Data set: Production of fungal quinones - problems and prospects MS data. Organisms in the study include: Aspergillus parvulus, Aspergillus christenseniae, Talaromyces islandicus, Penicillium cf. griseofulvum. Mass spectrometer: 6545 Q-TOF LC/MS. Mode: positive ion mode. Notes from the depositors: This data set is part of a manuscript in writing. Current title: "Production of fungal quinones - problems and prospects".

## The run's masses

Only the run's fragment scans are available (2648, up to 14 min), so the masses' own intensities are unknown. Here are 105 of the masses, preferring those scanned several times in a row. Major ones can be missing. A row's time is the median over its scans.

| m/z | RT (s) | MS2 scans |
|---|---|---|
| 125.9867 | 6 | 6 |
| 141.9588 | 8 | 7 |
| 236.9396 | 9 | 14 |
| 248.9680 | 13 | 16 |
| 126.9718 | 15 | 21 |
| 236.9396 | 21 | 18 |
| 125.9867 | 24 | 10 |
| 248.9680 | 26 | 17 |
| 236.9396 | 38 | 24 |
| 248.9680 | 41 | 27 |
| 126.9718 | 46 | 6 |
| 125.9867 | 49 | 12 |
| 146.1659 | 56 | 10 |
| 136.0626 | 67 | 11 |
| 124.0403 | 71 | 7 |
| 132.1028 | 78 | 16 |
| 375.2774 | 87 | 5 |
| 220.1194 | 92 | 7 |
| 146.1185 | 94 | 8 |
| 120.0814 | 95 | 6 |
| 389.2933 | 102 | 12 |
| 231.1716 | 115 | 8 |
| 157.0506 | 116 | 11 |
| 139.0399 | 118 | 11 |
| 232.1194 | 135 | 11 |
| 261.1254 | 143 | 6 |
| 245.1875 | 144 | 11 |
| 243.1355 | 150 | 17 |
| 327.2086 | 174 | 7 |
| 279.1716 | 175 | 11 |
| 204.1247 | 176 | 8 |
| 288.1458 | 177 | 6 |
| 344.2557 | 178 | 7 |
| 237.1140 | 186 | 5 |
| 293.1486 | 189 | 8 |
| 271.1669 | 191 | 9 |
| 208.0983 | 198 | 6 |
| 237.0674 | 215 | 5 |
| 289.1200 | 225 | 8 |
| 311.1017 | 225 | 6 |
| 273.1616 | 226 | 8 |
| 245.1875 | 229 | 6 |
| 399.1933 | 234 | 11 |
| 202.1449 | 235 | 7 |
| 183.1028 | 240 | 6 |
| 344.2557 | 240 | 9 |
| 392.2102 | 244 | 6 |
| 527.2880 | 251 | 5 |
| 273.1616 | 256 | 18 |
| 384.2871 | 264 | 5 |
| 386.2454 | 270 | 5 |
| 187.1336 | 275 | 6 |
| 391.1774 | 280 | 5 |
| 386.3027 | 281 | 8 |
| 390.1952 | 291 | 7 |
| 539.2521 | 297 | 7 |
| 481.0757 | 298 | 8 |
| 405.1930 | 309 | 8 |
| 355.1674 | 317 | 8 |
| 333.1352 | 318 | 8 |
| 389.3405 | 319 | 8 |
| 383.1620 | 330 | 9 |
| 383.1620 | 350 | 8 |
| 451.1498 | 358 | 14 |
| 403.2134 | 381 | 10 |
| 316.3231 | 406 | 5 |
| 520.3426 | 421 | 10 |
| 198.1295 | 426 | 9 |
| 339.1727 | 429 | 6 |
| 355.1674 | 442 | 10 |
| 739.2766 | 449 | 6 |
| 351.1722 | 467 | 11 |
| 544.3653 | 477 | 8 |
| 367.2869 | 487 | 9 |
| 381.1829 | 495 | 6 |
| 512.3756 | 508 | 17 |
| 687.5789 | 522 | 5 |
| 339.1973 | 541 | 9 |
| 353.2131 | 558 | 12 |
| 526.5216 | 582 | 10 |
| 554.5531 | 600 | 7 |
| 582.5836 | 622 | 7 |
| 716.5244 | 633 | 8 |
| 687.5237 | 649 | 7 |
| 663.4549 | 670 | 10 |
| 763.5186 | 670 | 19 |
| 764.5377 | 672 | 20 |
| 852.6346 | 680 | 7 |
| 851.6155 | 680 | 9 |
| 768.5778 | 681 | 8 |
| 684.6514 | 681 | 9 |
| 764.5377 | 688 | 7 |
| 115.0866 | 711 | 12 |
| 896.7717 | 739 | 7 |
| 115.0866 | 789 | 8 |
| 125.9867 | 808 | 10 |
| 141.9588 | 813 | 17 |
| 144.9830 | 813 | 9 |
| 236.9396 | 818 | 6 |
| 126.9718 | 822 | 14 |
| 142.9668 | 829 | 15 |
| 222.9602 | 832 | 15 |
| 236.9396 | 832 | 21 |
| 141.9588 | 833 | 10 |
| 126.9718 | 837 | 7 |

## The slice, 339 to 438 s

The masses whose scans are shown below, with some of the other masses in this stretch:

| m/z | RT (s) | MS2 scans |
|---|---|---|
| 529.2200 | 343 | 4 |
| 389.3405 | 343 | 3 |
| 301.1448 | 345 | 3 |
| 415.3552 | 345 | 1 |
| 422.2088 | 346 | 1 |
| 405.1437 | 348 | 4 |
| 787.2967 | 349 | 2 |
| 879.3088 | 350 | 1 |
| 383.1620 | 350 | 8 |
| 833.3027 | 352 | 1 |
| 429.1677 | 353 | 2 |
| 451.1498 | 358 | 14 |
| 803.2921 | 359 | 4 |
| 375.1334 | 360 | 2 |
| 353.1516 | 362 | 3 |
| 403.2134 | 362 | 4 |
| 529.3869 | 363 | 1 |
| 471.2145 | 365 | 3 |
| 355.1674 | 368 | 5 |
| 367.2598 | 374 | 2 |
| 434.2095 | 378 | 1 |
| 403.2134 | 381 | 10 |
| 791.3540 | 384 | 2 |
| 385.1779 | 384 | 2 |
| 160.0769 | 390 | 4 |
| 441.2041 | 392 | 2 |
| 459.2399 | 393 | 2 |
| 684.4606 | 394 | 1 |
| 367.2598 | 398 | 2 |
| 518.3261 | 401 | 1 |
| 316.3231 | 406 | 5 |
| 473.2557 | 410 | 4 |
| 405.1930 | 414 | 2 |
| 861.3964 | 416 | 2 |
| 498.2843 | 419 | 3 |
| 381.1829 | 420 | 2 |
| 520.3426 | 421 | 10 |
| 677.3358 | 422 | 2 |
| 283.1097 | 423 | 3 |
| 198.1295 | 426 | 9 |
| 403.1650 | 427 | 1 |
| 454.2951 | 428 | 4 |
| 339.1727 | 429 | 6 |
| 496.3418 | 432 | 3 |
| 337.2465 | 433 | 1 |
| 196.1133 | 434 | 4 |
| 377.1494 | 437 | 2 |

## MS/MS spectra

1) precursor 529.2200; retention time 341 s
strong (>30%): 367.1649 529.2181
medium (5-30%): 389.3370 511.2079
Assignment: Best ion formula, uncertain: C27H33N2O9+. (p = 0.51).
Fragment ions: 529.2181 = C27H33N2O9+ precursor; 511.2079 = C27H31N2O8+; 367.1649 = C21H23N2O4+

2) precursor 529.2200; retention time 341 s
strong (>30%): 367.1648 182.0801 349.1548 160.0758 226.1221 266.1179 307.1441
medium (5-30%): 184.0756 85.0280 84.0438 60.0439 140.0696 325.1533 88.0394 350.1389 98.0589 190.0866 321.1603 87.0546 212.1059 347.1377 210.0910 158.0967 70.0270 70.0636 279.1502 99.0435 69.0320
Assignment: Precursor loses C6H10O5 to 367.1648, C6H12O6 to 349.1548. Low-mass fragments fit 158.0967 C11H12N+, 88.0394 C3H6NO2+, 87.0546 C3H7N2O+, 85.0280 C4H5O2+, 84.0438 C4H6NO+, 60.0439 C2H6NO+. No formula scored well. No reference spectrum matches.

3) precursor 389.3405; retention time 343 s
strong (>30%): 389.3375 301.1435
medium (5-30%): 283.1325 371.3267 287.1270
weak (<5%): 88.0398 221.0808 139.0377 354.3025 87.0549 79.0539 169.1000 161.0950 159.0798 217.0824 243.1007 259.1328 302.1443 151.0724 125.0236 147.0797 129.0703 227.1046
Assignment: Best ion formula, uncertain: C21H45N2O4+. A better scan would help confirm this.

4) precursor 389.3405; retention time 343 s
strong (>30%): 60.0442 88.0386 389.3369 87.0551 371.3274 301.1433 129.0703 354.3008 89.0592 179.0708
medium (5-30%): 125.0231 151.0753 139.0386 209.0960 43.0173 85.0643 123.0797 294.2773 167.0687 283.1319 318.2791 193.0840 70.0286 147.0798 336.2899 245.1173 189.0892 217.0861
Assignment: Ion C21H45N2O4+, likely [M+H]+ of C21H44N2O4; structure open. A better scan would help confirm this. (p = 0.85).
Fragment ions: 389.3369 = C21H45N2O4+ precursor; 371.3274 = C21H43N2O3+; 354.3008 = C21H40NO3+; 336.2899 = C21H38NO2+; 318.2791 = C21H36NO+; 294.2773 = C19H36NO+; 167.0687 = C9H11O3+; 151.0753 = C9H11O2+; 147.0798 = C10H11O+; 139.0386 = C7H7O3+; 129.0703 = C10H9+; 125.0231 = C6H5O3+; 123.0797 = C8H11O+; 88.0386 = C3H6NO2+; 87.0551 = C3H7N2O+; 85.0643 = C5H9O+; 70.0286 = C3H4NO+; 60.0442 = C2H6NO+; 43.0173 = C2H3O+

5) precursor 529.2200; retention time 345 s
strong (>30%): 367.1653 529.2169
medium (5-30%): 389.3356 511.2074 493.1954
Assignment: Best ion formula, uncertain: C27H33N2O9+. (p = 0.51).
Fragment ions: 529.2169 = C27H33N2O9+ precursor; 511.2074 = C27H31N2O8+; 493.1954 = C27H29N2O7+; 367.1653 = C21H23N2O4+

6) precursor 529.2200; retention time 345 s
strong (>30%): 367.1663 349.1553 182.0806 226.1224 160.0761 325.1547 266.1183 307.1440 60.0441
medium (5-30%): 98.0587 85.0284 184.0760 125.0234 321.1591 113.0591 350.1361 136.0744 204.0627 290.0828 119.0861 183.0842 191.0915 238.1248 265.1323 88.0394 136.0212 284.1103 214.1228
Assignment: Precursor loses C6H12O6 to 349.1553. Low-mass fragments fit 125.0234 C6H5O3+, 119.0861 C9H11+, 88.0394 C3H6NO2+, 85.0284 C4H5O2+, 60.0441 C2H6NO+. No formula scored well. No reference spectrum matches.

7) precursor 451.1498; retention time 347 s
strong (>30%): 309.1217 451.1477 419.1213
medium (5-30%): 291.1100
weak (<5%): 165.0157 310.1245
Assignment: Best ion formula, uncertain: C22H24N2NaO7+. (p = 0.77).
Fragment ions: 451.1477 = C22H24N2NaO7+ precursor; 419.1213 = C21H20N2NaO6+; 165.0157 = C6H6NaO4+

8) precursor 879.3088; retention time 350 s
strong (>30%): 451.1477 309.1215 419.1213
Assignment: Best ion formula, uncertain: C44H48N4NaO14+. (p = 0.50)

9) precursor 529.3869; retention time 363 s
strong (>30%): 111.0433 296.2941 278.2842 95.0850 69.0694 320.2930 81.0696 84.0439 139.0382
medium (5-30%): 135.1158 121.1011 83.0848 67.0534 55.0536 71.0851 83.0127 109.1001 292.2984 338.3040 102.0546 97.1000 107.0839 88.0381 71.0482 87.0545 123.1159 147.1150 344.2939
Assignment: Low-mass fragments fit 135.1158 C10H15+, 123.1159 C9H15+, 121.1011 C9H13+, 102.0546 C4H8NO2+, 97.1000 C7H13+, 95.0850 C7H11+, 88.0381 C3H6NO2+, 87.0545 C3H7N2O+, 84.0439 C4H6NO+, 83.0848 C6H11+, 83.0127 C4H3O2+, 81.0696 C6H9+, 71.0851 C5H11+, 69.0694 C5H9+, 67.0534 C5H7+, 55.0536 C4H7+. Ranked ion formulas (unconfirmed): C28H53N2O7+ 0.20. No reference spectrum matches.

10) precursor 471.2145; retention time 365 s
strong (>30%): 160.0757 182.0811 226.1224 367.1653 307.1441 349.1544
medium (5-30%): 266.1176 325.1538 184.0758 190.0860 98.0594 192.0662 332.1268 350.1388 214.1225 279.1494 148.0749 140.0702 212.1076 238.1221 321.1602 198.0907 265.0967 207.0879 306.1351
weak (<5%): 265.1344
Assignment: Precursor loses C6H10O4 to 325.1538. Ranked ion formulas (unconfirmed): C25H31N2O7+ 0.15. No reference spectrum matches.

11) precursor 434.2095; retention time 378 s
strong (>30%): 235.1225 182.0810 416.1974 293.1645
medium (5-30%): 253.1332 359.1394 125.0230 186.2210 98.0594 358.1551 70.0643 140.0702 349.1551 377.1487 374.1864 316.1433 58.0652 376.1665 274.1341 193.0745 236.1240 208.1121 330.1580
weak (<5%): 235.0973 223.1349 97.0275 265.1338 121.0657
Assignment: Best ion formula, uncertain: C25H28N3O4+. (p = 0.75).
Fragment ions: 416.1974 = C25H26N3O3+; 377.1487 = C22H21N2O4+; 374.1864 = C23H24N3O2+; 359.1394 = C22H19N2O3+; 358.1551 = C22H20N3O2+; 349.1551 = C21H21N2O3+; 330.1580 = C21H20N3O+; 316.1433 = C20H18N3O+; 293.1645 = C19H21N2O+; 274.1341 = C18H16N3+; 265.1338 = C17H17N2O+; 253.1332 = C16H17N2O+; 235.1225 = C16H15N2+; 235.0973 = C13H15O4+; 208.1121 = C15H14N+; 193.0745 = C13H9N2+; 182.0810 = C9H12NO3+; 140.0702 = C7H10NO2+; 125.0230 = C6H5O3+; 98.0594 = C5H8NO+; 97.0275 = C5H5O2+; 70.0643 = C4H8N+; 58.0652 = C3H8N+

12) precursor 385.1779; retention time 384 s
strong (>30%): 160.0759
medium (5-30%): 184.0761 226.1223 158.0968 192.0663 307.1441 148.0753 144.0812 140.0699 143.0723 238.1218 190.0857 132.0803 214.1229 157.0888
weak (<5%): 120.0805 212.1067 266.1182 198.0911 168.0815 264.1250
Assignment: Ion C21H25N2O5+, likely [M+H]+ of C21H24N2O5; structure open. (p = 0.94).
Fragment ions: 307.1441 = C19H19N2O2+; 266.1182 = C17H16NO2+; 238.1218 = C16H16NO+; 226.1223 = C15H16NO+; 214.1229 = C14H16NO+; 212.1067 = C14H14NO+; 198.0911 = C13H12NO+; 192.0663 = C10H10NO3+; 190.0857 = C11H12NO2+; 184.0761 = C12H10NO+; 160.0759 = C10H10NO+; 158.0968 = C11H12N+; 148.0753 = C9H10NO+; 144.0812 = C10H10N+; 140.0699 = C7H10NO2+; 132.0803 = C9H10N+; 120.0805 = C8H10N+

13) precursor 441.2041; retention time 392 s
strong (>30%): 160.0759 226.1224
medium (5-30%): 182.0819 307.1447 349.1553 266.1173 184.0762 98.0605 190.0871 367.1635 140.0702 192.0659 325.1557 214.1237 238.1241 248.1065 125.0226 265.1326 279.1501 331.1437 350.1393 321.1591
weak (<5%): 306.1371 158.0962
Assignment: Ion C24H29N2O6+, likely [M+H]+ of C24H28N2O6; structure open. (p = 0.83).
Fragment ions: 367.1635 = C21H23N2O4+; 350.1393 = C21H20NO4+; 349.1553 = C21H21N2O3+; 331.1437 = C21H19N2O2+; 325.1557 = C19H21N2O3+; 321.1591 = C20H21N2O2+; 307.1447 = C19H19N2O2+; 279.1501 = C18H19N2O+; 266.1173 = C17H16NO2+; 265.1326 = C17H17N2O+; 248.1065 = C17H14NO+; 226.1224 = C15H16NO+; 192.0659 = C10H10NO3+; 184.0762 = C12H10NO+; 182.0819 = C9H12NO3+; 160.0759 = C10H10NO+; 158.0962 = C11H12N+; 140.0702 = C7H10NO2+; 125.0226 = C6H5O3+; 98.0605 = C5H8NO+

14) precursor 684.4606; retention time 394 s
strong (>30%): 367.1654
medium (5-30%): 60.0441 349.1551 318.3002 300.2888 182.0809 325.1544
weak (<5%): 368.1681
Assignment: Low-mass fragments fit 60.0441 C2H6NO+. Ranked ion formulas (unconfirmed): C37H67NO8P+ 0.17; C35H68NNaO8P+ 0.15. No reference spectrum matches.

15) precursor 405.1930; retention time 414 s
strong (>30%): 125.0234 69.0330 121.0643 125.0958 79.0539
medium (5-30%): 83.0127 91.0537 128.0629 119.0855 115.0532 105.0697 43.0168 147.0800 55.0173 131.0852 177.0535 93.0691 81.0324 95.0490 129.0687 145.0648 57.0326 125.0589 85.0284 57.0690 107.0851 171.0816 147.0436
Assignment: The ion is C22H29O7+. Possibly formed in the source. (p = 0.99).
Fragment ions: 177.0535 = C10H9O3+; 147.0800 = C10H11O+; 147.0436 = C9H7O2+; 145.0648 = C10H9O+; 131.0852 = C10H11+; 129.0687 = C10H9+; 125.0958 = C8H13O+; 125.0589 = C7H9O2+; 125.0234 = C6H5O3+; 121.0643 = C8H9O+; 119.0855 = C9H11+; 115.0532 = C9H7+; 107.0851 = C8H11+; 105.0697 = C8H9+; 95.0490 = C6H7O+; 93.0691 = C7H9+; 91.0537 = C7H7+; 85.0284 = C4H5O2+; 83.0127 = C4H3O2+; 81.0324 = C5H5O+; 79.0539 = C6H7+; 69.0330 = C4H5O+; 57.0690 = C4H9+; 57.0326 = C3H5O+; 55.0173 = C3H3O+; 43.0168 = C2H3O+

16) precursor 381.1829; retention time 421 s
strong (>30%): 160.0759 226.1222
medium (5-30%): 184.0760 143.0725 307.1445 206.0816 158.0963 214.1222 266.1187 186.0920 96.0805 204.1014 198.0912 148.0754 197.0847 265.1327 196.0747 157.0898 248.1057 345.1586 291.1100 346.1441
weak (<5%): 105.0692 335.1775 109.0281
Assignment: Ion C22H25N2O4+, likely [M+H]+ of C22H24N2O4; structure open. (p = 0.94).
Fragment ions: 346.1441 = C22H20NO3+; 345.1586 = C22H21N2O2+; 307.1445 = C19H19N2O2+; 291.1100 = C18H15N2O2+; 265.1327 = C17H17N2O+; 248.1057 = C17H14NO+; 226.1222 = C15H16NO+; 214.1222 = C14H16NO+; 206.0816 = C11H12NO3+; 204.1014 = C12H14NO2+; 198.0912 = C13H12NO+; 196.0747 = C13H10NO+; 186.0920 = C12H12NO+; 184.0760 = C12H10NO+; 160.0759 = C10H10NO+; 158.0963 = C11H12N+; 148.0754 = C9H10NO+; 143.0725 = C10H9N+•; 109.0281 = C6H5O2+; 105.0692 = C8H9+; 96.0805 = C6H10N+

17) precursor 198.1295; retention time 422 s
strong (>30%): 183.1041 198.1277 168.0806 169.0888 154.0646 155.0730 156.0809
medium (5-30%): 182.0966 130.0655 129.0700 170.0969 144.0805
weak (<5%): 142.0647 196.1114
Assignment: The ion is C14H16N+. (p = 0.99).
Fragment ions: 198.1277 = C14H16N+ precursor; 183.1041 = C13H13N+•; 182.0966 = C13H12N+; 170.0969 = C12H12N+; 169.0888 = C12H11N+•; 168.0806 = C12H10N+; 156.0809 = C11H10N+; 155.0730 = C11H9N+•; 154.0646 = C11H8N+; 144.0805 = C10H10N+; 142.0647 = C10H8N+; 130.0655 = C9H8N+; 129.0700 = C10H9+

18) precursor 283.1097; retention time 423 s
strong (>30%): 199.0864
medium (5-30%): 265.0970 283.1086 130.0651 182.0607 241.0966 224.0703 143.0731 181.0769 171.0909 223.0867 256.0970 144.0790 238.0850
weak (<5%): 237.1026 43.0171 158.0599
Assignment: The ion is C16H15N2O3+. (p = 1.00).
Fragment ions: 283.1086 = C16H15N2O3+ precursor; 265.0970 = C16H13N2O2+; 256.0970 = C15H14NO3+; 241.0966 = C14H13N2O2+; 238.0850 = C15H12NO2+; 237.1026 = C15H13N2O+; 224.0703 = C14H10NO2+; 223.0867 = C14H11N2O+; 199.0864 = C12H11N2O+; 182.0607 = C12H8NO+; 171.0909 = C11H11N2+; 158.0599 = C10H8NO+; 143.0731 = C10H9N+•; 130.0651 = C9H8N+; 43.0171 = C2H3O+

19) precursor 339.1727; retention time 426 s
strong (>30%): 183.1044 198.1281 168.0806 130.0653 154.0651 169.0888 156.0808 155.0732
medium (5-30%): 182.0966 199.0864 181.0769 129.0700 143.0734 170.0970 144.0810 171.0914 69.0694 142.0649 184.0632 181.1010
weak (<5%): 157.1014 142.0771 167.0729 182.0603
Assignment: Ion C20H23N2O3+, likely [M+H]+ of C20H22N2O3; structure open. (p = 0.99).
Fragment ions: 199.0864 = C12H11N2O+; 198.1281 = C14H16N+; 183.1044 = C13H13N+•; 182.0966 = C13H12N+; 182.0603 = C12H8NO+; 181.1010 = C14H13+; 170.0970 = C12H12N+; 169.0888 = C12H11N+•; 168.0806 = C12H10N+; 157.1014 = C12H13+; 156.0808 = C11H10N+; 155.0732 = C11H9N+•; 154.0651 = C11H8N+; 144.0810 = C10H10N+; 143.0734 = C10H9N+•; 142.0649 = C10H8N+; 130.0653 = C9H8N+; 129.0700 = C10H9+; 69.0694 = C5H9+

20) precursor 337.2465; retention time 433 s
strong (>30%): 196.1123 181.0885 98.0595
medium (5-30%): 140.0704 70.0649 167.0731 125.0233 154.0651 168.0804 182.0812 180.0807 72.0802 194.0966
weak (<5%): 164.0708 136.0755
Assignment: Low-mass fragments fit 72.0802 C4H10N+, 70.0649 C4H8N+. No formula scored well. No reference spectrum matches.

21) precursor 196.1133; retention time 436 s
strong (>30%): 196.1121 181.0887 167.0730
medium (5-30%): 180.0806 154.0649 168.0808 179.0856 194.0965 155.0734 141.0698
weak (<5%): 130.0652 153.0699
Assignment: The ion is C14H14N+. (p = 0.99).
Fragment ions: 196.1121 = C14H14N+ precursor; 181.0887 = C13H11N+•; 180.0806 = C13H10N+; 179.0856 = C14H11+; 168.0808 = C12H10N+; 167.0730 = C12H9N+•; 154.0649 = C11H8N+; 153.0699 = C12H9+; 141.0698 = C11H9+; 130.0652 = C9H8N+

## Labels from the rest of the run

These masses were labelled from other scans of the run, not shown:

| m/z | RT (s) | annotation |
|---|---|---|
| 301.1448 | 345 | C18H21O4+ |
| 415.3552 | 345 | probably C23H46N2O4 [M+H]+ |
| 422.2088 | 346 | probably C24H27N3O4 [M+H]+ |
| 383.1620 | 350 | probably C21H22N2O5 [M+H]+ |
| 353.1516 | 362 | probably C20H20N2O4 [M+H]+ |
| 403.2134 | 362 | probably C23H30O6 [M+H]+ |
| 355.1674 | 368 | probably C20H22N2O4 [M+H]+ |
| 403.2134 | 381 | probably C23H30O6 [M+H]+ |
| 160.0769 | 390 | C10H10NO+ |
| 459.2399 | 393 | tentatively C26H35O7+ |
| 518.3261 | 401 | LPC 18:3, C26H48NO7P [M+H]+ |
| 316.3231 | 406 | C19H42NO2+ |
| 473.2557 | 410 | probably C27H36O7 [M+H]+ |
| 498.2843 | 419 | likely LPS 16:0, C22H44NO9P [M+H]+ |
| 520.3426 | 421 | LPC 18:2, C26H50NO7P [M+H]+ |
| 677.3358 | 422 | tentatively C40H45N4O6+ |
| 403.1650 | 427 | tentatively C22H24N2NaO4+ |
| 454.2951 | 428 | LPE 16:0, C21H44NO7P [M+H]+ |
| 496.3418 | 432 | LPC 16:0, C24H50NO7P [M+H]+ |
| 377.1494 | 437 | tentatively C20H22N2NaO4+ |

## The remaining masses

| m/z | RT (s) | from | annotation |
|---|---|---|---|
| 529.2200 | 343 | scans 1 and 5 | tentatively C27H33N2O9+ |
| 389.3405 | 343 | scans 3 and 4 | probably C21H44N2O4 [M+H]+ |
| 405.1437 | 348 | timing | probably [M+Na]+ of the molecule that gives 383.1620 (C21H22N2O5) |
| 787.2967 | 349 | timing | probably [2M+Na]+ of the molecule that gives 383.1620 (C21H22N2O5) |
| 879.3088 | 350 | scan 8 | tentatively C44H48N4NaO14+ |
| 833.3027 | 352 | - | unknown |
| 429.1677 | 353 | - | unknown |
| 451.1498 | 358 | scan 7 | tentatively C22H24N2NaO7+ |
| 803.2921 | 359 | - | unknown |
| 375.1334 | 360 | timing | probably [M+Na]+ of the molecule that gives 353.1516 (C20H20N2O4) |
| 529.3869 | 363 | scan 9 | unknown |
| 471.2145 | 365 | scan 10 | unknown |
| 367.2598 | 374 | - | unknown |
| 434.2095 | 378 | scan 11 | tentatively C25H28N3O4+ |
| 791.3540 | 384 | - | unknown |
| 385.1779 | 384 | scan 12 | probably C21H24N2O5 [M+H]+ |
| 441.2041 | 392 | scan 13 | probably C24H28N2O6 [M+H]+ |
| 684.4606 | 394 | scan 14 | unknown |
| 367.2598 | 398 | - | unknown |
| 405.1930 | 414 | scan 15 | C22H29O7+ |
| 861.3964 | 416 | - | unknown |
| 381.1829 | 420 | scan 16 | probably C22H24N2O4 [M+H]+ |
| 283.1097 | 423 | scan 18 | C16H15N2O3+ |
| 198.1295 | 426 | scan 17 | C14H16N+ |
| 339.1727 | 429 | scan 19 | probably C20H22N2O3 [M+H]+ |
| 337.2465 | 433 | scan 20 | unknown |
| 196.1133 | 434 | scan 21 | C14H14N+ |

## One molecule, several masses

- At 350 s, 3 masses probably come from one molecule, C21H22N2O5: 383.1620 [M+H]+, 405.1437 [M+Na]+ and 787.2967 [2M+Na]+.
- At 362 s, 2 masses probably come from one molecule, C20H20N2O4: 353.1516 [M+H]+ and 375.1334 [M+Na]+.